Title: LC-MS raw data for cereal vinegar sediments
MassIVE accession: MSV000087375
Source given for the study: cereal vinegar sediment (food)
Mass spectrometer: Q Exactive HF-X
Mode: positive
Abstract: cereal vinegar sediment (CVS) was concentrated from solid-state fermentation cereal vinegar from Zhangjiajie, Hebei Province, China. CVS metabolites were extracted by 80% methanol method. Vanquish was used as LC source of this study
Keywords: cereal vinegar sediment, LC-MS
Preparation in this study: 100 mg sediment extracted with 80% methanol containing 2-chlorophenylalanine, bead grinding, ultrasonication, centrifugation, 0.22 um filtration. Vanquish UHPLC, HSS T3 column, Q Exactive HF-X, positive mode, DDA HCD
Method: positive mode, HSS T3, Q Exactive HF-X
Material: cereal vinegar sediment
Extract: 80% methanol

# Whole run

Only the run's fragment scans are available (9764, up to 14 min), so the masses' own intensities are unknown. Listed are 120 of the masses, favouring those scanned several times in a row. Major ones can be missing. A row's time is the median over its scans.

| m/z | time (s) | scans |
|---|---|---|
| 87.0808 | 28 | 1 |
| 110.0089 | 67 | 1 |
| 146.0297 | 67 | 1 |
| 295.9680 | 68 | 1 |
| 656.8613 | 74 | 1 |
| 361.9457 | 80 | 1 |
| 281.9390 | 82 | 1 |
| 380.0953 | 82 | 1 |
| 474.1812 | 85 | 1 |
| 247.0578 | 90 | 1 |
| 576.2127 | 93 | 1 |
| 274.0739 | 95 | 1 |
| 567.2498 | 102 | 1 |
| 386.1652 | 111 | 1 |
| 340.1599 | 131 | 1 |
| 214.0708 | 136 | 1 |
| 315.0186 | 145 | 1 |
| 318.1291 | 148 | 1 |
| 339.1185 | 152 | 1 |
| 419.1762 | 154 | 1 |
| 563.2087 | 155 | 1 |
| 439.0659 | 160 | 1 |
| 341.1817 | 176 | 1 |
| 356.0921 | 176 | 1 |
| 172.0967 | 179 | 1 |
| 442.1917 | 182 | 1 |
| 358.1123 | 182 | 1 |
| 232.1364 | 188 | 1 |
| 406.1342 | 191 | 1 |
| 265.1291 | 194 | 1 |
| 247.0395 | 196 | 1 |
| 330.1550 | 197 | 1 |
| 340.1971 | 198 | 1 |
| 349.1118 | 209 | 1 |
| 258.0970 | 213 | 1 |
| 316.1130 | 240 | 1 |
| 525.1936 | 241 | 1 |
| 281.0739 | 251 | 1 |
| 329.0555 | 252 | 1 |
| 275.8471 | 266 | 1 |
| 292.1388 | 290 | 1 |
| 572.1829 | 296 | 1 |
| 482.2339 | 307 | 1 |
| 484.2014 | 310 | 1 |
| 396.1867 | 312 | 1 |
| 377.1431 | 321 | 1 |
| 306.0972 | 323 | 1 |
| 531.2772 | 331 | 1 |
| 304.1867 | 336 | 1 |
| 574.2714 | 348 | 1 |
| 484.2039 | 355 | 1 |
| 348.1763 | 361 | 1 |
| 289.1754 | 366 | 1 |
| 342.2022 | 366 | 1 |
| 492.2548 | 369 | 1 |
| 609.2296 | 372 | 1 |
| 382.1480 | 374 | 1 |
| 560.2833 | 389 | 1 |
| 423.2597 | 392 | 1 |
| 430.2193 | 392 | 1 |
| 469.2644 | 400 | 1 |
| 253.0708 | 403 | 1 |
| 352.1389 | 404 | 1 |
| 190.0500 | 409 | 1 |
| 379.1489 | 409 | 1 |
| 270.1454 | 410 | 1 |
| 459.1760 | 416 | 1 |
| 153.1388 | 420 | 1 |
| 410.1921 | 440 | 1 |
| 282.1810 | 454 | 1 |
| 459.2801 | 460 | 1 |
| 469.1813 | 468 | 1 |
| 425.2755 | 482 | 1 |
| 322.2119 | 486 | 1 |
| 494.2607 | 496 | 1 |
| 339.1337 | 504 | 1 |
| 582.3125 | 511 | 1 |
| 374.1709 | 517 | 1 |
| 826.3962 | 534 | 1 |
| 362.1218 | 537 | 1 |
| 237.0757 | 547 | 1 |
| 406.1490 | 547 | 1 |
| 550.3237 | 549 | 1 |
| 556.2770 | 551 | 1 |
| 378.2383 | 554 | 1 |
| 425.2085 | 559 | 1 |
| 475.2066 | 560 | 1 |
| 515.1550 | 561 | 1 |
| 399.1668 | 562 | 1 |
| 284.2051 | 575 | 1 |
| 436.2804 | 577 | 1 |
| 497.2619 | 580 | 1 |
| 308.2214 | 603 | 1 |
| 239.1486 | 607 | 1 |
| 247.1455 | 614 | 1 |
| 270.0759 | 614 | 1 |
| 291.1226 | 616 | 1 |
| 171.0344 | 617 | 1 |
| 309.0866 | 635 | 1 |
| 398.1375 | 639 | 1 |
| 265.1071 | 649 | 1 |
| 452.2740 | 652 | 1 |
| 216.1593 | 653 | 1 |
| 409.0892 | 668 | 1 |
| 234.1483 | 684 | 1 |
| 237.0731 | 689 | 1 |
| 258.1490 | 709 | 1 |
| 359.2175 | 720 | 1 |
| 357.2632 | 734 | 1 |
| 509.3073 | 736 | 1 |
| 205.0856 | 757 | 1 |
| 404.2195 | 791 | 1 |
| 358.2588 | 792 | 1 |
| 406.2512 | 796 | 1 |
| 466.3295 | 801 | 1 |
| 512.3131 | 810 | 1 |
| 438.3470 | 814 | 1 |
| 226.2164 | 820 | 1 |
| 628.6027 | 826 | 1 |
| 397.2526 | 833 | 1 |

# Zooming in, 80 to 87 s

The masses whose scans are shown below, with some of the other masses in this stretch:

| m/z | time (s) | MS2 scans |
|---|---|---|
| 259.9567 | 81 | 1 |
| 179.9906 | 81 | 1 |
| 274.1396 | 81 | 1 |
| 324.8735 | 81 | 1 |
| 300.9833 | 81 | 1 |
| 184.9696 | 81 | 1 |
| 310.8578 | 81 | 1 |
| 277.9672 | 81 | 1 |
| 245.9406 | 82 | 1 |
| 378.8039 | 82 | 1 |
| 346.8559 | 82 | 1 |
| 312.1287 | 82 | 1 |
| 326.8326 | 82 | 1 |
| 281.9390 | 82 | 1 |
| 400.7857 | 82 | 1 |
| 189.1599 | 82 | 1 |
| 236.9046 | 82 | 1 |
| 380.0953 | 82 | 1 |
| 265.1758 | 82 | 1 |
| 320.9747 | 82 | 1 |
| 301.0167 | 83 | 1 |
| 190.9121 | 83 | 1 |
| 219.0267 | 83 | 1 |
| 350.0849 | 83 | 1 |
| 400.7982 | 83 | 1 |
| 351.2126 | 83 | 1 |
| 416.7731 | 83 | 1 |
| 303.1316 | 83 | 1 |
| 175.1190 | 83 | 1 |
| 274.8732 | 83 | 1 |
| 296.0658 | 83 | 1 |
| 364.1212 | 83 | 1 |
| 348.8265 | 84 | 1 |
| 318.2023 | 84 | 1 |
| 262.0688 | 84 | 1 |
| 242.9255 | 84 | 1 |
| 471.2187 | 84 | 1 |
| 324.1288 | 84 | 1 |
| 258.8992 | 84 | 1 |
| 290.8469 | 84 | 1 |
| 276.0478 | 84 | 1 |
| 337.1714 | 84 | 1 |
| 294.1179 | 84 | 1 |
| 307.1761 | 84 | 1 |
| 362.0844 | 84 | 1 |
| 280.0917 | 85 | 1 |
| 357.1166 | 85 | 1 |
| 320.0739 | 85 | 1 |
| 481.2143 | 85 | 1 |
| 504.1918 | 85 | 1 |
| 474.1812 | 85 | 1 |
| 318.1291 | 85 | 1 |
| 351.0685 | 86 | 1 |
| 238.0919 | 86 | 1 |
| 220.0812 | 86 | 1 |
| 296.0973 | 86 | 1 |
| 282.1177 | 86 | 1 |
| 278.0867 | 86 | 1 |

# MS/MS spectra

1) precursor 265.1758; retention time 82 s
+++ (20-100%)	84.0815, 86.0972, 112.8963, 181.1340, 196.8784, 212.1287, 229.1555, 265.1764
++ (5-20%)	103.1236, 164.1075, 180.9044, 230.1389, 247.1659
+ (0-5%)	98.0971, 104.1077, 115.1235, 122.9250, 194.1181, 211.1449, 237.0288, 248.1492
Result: Tentative composition C11H25N2O5+.

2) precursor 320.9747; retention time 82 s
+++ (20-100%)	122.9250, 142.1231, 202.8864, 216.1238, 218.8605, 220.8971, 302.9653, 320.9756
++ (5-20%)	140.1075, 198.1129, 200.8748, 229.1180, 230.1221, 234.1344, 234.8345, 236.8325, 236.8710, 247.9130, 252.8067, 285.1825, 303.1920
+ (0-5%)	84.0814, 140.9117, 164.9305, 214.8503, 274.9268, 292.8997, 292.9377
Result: Reads as inorganic or metal-containing ion.

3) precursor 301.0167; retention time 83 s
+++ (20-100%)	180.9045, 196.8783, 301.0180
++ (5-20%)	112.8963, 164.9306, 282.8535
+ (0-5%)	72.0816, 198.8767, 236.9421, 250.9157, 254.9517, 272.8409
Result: Reads as inorganic or metal-containing ion.

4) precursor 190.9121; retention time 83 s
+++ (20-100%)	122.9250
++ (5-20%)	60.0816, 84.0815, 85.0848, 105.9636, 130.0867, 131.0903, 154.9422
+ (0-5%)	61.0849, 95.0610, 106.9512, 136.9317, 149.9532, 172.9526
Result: Probably not a sample metabolite as such: salt cluster ion, C2H2O4NaK2+.

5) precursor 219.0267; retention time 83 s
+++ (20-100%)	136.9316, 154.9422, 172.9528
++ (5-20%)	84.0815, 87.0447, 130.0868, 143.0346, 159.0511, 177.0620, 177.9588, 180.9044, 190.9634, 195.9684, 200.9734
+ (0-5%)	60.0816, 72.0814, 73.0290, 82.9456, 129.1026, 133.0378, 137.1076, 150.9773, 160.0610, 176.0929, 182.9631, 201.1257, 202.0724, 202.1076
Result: Small ions: 143.0346 C6H7O4+.

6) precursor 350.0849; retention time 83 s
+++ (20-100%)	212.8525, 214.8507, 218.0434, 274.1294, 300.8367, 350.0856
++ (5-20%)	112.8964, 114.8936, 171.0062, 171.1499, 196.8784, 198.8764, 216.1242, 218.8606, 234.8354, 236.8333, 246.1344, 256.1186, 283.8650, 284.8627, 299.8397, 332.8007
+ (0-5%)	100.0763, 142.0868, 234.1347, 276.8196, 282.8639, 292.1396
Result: Tentative composition C11H21KNO9+. This ion alone may not settle the call. Much of the strong signal is not assigned to this ion.

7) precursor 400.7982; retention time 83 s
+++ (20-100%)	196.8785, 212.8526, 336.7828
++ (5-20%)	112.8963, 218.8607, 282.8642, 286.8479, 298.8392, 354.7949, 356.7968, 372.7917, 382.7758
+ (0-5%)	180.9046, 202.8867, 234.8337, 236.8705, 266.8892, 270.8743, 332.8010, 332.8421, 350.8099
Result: Reads as inorganic or metal-containing ion.

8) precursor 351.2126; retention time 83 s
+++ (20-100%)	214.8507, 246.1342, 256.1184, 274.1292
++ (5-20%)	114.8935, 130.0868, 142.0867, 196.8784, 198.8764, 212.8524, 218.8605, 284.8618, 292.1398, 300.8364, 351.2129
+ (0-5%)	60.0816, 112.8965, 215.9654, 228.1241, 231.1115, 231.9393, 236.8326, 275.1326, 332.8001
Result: Mass differences fit C3H9N to 292.1398. Small ions: 142.0867 C7H12NO2+, 130.0868 C6H12NO2+.

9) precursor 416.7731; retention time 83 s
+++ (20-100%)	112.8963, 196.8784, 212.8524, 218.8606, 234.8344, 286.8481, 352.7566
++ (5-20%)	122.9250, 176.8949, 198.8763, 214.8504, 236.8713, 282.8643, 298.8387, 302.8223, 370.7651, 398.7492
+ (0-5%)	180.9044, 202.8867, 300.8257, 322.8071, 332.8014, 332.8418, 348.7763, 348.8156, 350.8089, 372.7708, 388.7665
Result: Reads as inorganic or metal-containing ion.

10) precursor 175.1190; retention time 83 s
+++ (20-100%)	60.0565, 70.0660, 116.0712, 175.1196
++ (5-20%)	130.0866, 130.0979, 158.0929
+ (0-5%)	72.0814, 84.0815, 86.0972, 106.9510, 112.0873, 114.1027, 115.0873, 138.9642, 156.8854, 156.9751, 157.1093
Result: [M+H]+ of Arginine (C6H14N4O2); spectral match. NC(CCCNC(=N)N)C(=O)O. Compound class: Organic acids and derivatives / Carboxylic acids and derivatives.
Assigned peaks:
- m/z 70.0660 C4H8N+ (C2H7N3O2 lost)
- m/z 72.0814 C4H10N+ (C2H5N3O2 lost)
- m/z 112.0873 C5H10N3+ (CH5NO2 lost)
- m/z 114.1027 C5H12N3+ (CH3NO2 lost)
- m/z 115.0873 C5H11N2O+ (CH4N2O lost)
- m/z 116.0712 C5H10NO2+ from *CCCC(N)C(=O)O
- m/z 130.0979 C5H12N3O+ (CH3NO lost)
- m/z 157.1093 C6H13N4O+ (H2O lost)
- m/z 158.0929 C6H12N3O2+ (NH3 lost)
- m/z 175.1196 precursor

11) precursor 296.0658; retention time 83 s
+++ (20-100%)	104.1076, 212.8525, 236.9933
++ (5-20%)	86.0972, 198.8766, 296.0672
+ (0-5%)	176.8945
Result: Glycero-3-phosphocholine, C[N+](C)(C)CCOP(=O)([O-])OCC(O)CO; C8H20NO6P, [M+K]+. No standard was run. Class: Glycerophospholipids.
Chance of each structure for C8H20NO6P [M+K]+:
- 0.91 Glycero-3-phosphocholine, C[N+](C)(C)CCOP(=O)([O-])OCC(O)CO
- 0.09 other
Assigned peaks:
- m/z 86.0972 C5H12N+
- m/z 104.1076 C5H14NO+ choline
- m/z 236.9933 C5H11KO6P+ from *CCOP(=O)([O-])OCC(O)CO
- m/z 296.0672 precursor

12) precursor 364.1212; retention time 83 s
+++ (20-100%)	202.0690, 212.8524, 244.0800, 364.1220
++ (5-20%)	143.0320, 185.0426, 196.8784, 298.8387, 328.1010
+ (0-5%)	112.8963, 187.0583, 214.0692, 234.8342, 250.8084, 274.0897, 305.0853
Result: Ion formula C12H23NNaO10+; adduct and structure open. This ion alone may not settle the call.

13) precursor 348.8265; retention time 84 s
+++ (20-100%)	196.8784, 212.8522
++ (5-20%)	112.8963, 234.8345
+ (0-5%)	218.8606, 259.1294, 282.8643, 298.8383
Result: Reads as inorganic or metal-containing ion.

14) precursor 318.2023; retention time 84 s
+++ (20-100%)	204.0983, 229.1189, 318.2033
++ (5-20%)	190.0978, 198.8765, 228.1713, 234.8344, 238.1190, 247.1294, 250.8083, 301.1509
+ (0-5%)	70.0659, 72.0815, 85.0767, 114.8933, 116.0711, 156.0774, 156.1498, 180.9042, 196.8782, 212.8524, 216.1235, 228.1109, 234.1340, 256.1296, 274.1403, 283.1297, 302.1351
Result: Small ions: 156.1498 C8H18N3+, 156.0774 C6H10N3O2+, 116.0711 C5H10NO2+, 85.0767 C4H9N2+, 72.0815 C4H10N+, 70.0659 C4H8N+.

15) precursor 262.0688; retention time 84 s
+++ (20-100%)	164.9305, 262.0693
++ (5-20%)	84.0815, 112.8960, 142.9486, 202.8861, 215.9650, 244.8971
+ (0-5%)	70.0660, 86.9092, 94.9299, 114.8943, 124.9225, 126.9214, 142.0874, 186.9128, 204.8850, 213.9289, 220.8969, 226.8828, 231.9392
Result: Tentative composition C8H17KNO6+. This ion alone may not settle the call. Much of the strong signal is not assigned to this ion.

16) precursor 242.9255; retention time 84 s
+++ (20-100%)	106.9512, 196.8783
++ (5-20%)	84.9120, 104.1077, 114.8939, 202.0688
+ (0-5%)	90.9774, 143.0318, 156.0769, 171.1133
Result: Reads as inorganic or metal-containing ion.

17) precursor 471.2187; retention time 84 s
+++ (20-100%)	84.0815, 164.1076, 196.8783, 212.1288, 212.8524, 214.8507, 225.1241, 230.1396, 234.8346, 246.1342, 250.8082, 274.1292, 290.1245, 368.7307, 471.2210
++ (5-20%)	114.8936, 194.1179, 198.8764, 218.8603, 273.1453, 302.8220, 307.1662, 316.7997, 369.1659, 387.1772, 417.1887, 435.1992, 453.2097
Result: Tentative composition C18H35N2O12+. This spectrum alone may not be enough to confirm it. Much of the strong signal is not assigned to this ion.

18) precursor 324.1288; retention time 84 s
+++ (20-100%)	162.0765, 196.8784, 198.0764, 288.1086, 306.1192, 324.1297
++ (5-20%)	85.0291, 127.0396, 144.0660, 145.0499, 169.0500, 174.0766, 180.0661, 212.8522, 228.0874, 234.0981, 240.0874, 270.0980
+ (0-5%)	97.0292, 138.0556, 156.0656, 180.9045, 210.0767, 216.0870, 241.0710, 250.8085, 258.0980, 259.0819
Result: Ion formula C12H22NO9+; adduct and structure open.
Assigned peaks:
- m/z 85.0291 C4H5O2+
- m/z 97.0292 C5H5O2+
- m/z 127.0396 C6H7O3+ (C6H15NO6 lost)
- m/z 138.0556 C7H8NO2+
- m/z 144.0660 C6H10NO3+ (C6H12O6 lost)
- m/z 145.0499 C6H9O4+ (C6H13NO5 lost)
- m/z 156.0656 C7H10NO3+ (C5H12O6 lost)
- m/z 162.0765 C6H12NO4+ (C6H10O5 lost)
- m/z 169.0500 C8H9O4+
- m/z 174.0766 C7H12NO4+ (C5H10O5 lost)
- m/z 180.0661 C9H10NO3+
- m/z 198.0764 C9H12NO4+
- m/z 210.0767 C10H12NO4+
- m/z 216.0870 C9H14NO5+ (C3H8O4 lost)
- m/z 228.0874 C10H14NO5+
- m/z 234.0981 C9H16NO6+ (C3H6O3 lost)
- m/z 240.0874 C11H14NO5+
- m/z 241.0710 C11H13O6+
- m/z 258.0980 C11H16NO6+
- m/z 259.0819 C11H15O7+
- m/z 270.0980 C12H16NO6+ (3 H2O lost)
- m/z 288.1086 C12H18NO7+ (2 H2O lost)
- m/z 306.1192 C12H20NO8+ (H2O lost)
- m/z 324.1297 precursor

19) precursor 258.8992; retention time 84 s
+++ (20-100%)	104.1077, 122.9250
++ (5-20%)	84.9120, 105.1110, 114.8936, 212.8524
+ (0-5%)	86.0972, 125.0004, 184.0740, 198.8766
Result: Probably not a sample metabolite as such: salt cluster ion, C3H3O6Na2K2+.

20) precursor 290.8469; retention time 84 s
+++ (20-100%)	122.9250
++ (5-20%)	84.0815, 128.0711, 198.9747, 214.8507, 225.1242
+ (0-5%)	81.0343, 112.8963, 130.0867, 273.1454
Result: Small ions: 84.0815 C5H10N+.

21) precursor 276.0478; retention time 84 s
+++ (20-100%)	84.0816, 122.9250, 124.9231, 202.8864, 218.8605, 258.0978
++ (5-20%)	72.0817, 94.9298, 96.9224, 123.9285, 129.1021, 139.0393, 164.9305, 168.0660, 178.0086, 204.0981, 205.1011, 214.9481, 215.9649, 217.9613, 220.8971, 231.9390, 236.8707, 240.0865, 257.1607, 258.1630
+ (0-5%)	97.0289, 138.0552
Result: Tentative composition C8H15KNO7+. This ion alone may not settle the call. Much of the strong signal is not assigned to this ion.

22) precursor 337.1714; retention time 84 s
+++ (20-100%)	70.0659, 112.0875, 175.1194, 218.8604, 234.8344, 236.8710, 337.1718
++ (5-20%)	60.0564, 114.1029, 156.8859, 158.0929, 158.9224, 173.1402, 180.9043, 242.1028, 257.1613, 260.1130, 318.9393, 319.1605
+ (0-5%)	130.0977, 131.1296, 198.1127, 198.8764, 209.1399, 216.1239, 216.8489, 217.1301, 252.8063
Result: Tentative composition C12H25N4O7+.

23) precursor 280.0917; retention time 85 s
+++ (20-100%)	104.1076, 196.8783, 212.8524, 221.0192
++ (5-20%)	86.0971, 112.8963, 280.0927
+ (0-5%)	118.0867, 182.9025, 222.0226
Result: Appears at about the same time as scan 11, and together they fit one molecule, C8H20NO6P, as [M+K]+ there and [M+Na]+ here. Glycero-3-phosphocholine, C[N+](C)(C)CCOP(=O)([O-])OCC(O)CO; C8H20NO6P, [M+Na]+. No standard was run. Class: Glycerophospholipids.
Chance of each structure for C8H20NO6P [M+Na]+:
- 0.91 Glycero-3-phosphocholine, C[N+](C)(C)CCOP(=O)([O-])OCC(O)CO
- 0.09 other
Assigned peaks:
- m/z 86.0971 C5H12N+ (C3H8NaO6P lost)
- m/z 104.1076 C5H14NO+ choline
- m/z 221.0192 C5H11NaO6P+ from *CCOP(=O)([O-])OCC(O)CO
- m/z 280.0927 precursor

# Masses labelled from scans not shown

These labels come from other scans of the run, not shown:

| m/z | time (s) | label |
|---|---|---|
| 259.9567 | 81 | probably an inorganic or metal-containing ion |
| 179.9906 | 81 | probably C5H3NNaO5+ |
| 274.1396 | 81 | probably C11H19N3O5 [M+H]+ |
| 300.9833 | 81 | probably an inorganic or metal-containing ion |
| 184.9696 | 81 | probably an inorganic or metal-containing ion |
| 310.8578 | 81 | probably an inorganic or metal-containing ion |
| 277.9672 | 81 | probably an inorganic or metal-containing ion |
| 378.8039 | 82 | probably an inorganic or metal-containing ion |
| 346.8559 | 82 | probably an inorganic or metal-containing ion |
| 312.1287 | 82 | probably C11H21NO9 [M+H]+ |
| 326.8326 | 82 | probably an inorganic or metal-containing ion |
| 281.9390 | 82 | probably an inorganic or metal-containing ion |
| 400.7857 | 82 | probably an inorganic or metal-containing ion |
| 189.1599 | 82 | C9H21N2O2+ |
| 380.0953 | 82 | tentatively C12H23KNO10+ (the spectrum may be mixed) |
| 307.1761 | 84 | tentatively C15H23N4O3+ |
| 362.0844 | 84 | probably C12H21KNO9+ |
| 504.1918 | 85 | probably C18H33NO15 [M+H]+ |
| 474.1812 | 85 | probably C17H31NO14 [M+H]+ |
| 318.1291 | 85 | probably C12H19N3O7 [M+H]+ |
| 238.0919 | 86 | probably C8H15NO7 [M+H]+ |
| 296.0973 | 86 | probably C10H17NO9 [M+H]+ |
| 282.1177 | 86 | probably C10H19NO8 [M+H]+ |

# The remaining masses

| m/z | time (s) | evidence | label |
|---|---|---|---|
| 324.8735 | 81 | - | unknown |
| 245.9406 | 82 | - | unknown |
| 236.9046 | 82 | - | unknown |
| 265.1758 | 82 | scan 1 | tentatively C11H25N2O5+ |
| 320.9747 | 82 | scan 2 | probably an inorganic or metal-containing ion |
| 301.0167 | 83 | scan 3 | probably an inorganic or metal-containing ion |
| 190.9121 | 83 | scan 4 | probably a salt cluster ion |
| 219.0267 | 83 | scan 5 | unknown |
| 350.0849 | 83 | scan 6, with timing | probably [M+K]+ of the molecule that gives 312.1287 (C11H21NO9) |
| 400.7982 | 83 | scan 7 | probably an inorganic or metal-containing ion |
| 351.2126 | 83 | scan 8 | unknown |
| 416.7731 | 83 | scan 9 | probably an inorganic or metal-containing ion |
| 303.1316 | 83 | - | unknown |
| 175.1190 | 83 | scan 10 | putatively Arginine, C6H14N4O2 [M+H]+ |
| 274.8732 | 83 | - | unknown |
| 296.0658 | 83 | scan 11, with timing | probably [M+K]+ of the molecule that gives 280.0917 (Glycero-3-phosphocholine) |
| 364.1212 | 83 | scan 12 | probably C12H23NNaO10+ |
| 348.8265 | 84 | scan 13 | probably an inorganic or metal-containing ion |
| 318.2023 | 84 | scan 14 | unknown |
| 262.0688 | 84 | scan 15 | tentatively C8H17KNO6+ (the spectrum may be mixed) |
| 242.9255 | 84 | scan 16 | probably an inorganic or metal-containing ion |
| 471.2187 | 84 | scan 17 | tentatively C18H35N2O12+ (the spectrum may be mixed) |
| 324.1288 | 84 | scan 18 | C12H22NO9+ |
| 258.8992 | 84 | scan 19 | probably a salt cluster ion |
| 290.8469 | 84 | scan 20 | unknown |
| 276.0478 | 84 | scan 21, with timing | probably [M+K]+ of the molecule that gives 238.0919 (C8H15NO7) |
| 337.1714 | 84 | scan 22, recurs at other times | tentatively C12H25N4O7+ (perhaps background, or a peak's tail) |
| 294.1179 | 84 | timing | probably [M+H-H2O]+ of the molecule that gives 312.1287 (C11H21NO9) |
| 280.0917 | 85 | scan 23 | Glycero-3-phosphocholine, C8H20NO6P [M+Na]+ |
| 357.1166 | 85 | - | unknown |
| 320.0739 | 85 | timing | probably [M+K]+ of the molecule that gives 282.1177 (C10H19NO8) |
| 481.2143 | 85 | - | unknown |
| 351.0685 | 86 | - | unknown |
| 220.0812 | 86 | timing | probably [M+H-H2O]+ of the molecule that gives 238.0919 (C8H15NO7) |
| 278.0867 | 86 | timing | probably [M+H-H2O]+ of the molecule that gives 296.0973 (C10H17NO9) |

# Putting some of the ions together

- At 82 s, 3 masses probably come from one molecule, C11H21NO9: 312.1287 [M+H]+, 350.0849 [M+K]+ and 294.1179 [M+H-H2O]+.
- At 85 s, 2 masses probably come from one molecule, Glycero-3-phosphocholine (C8H20NO6P): 280.0917 [M+Na]+ and 296.0658 [M+K]+.
- At 86 s, 3 masses probably come from one molecule, C8H15NO7: 238.0919 [M+H]+, 276.0478 [M+K]+ and 220.0812 [M+H-H2O]+.
- At 86 s, 2 masses probably come from one molecule, C10H17NO9: 296.0973 [M+H]+ and 278.0867 [M+H-H2O]+.
- At 86 s, 2 masses probably come from one molecule, C10H19NO8: 282.1177 [M+H]+ and 320.0739 [M+K]+.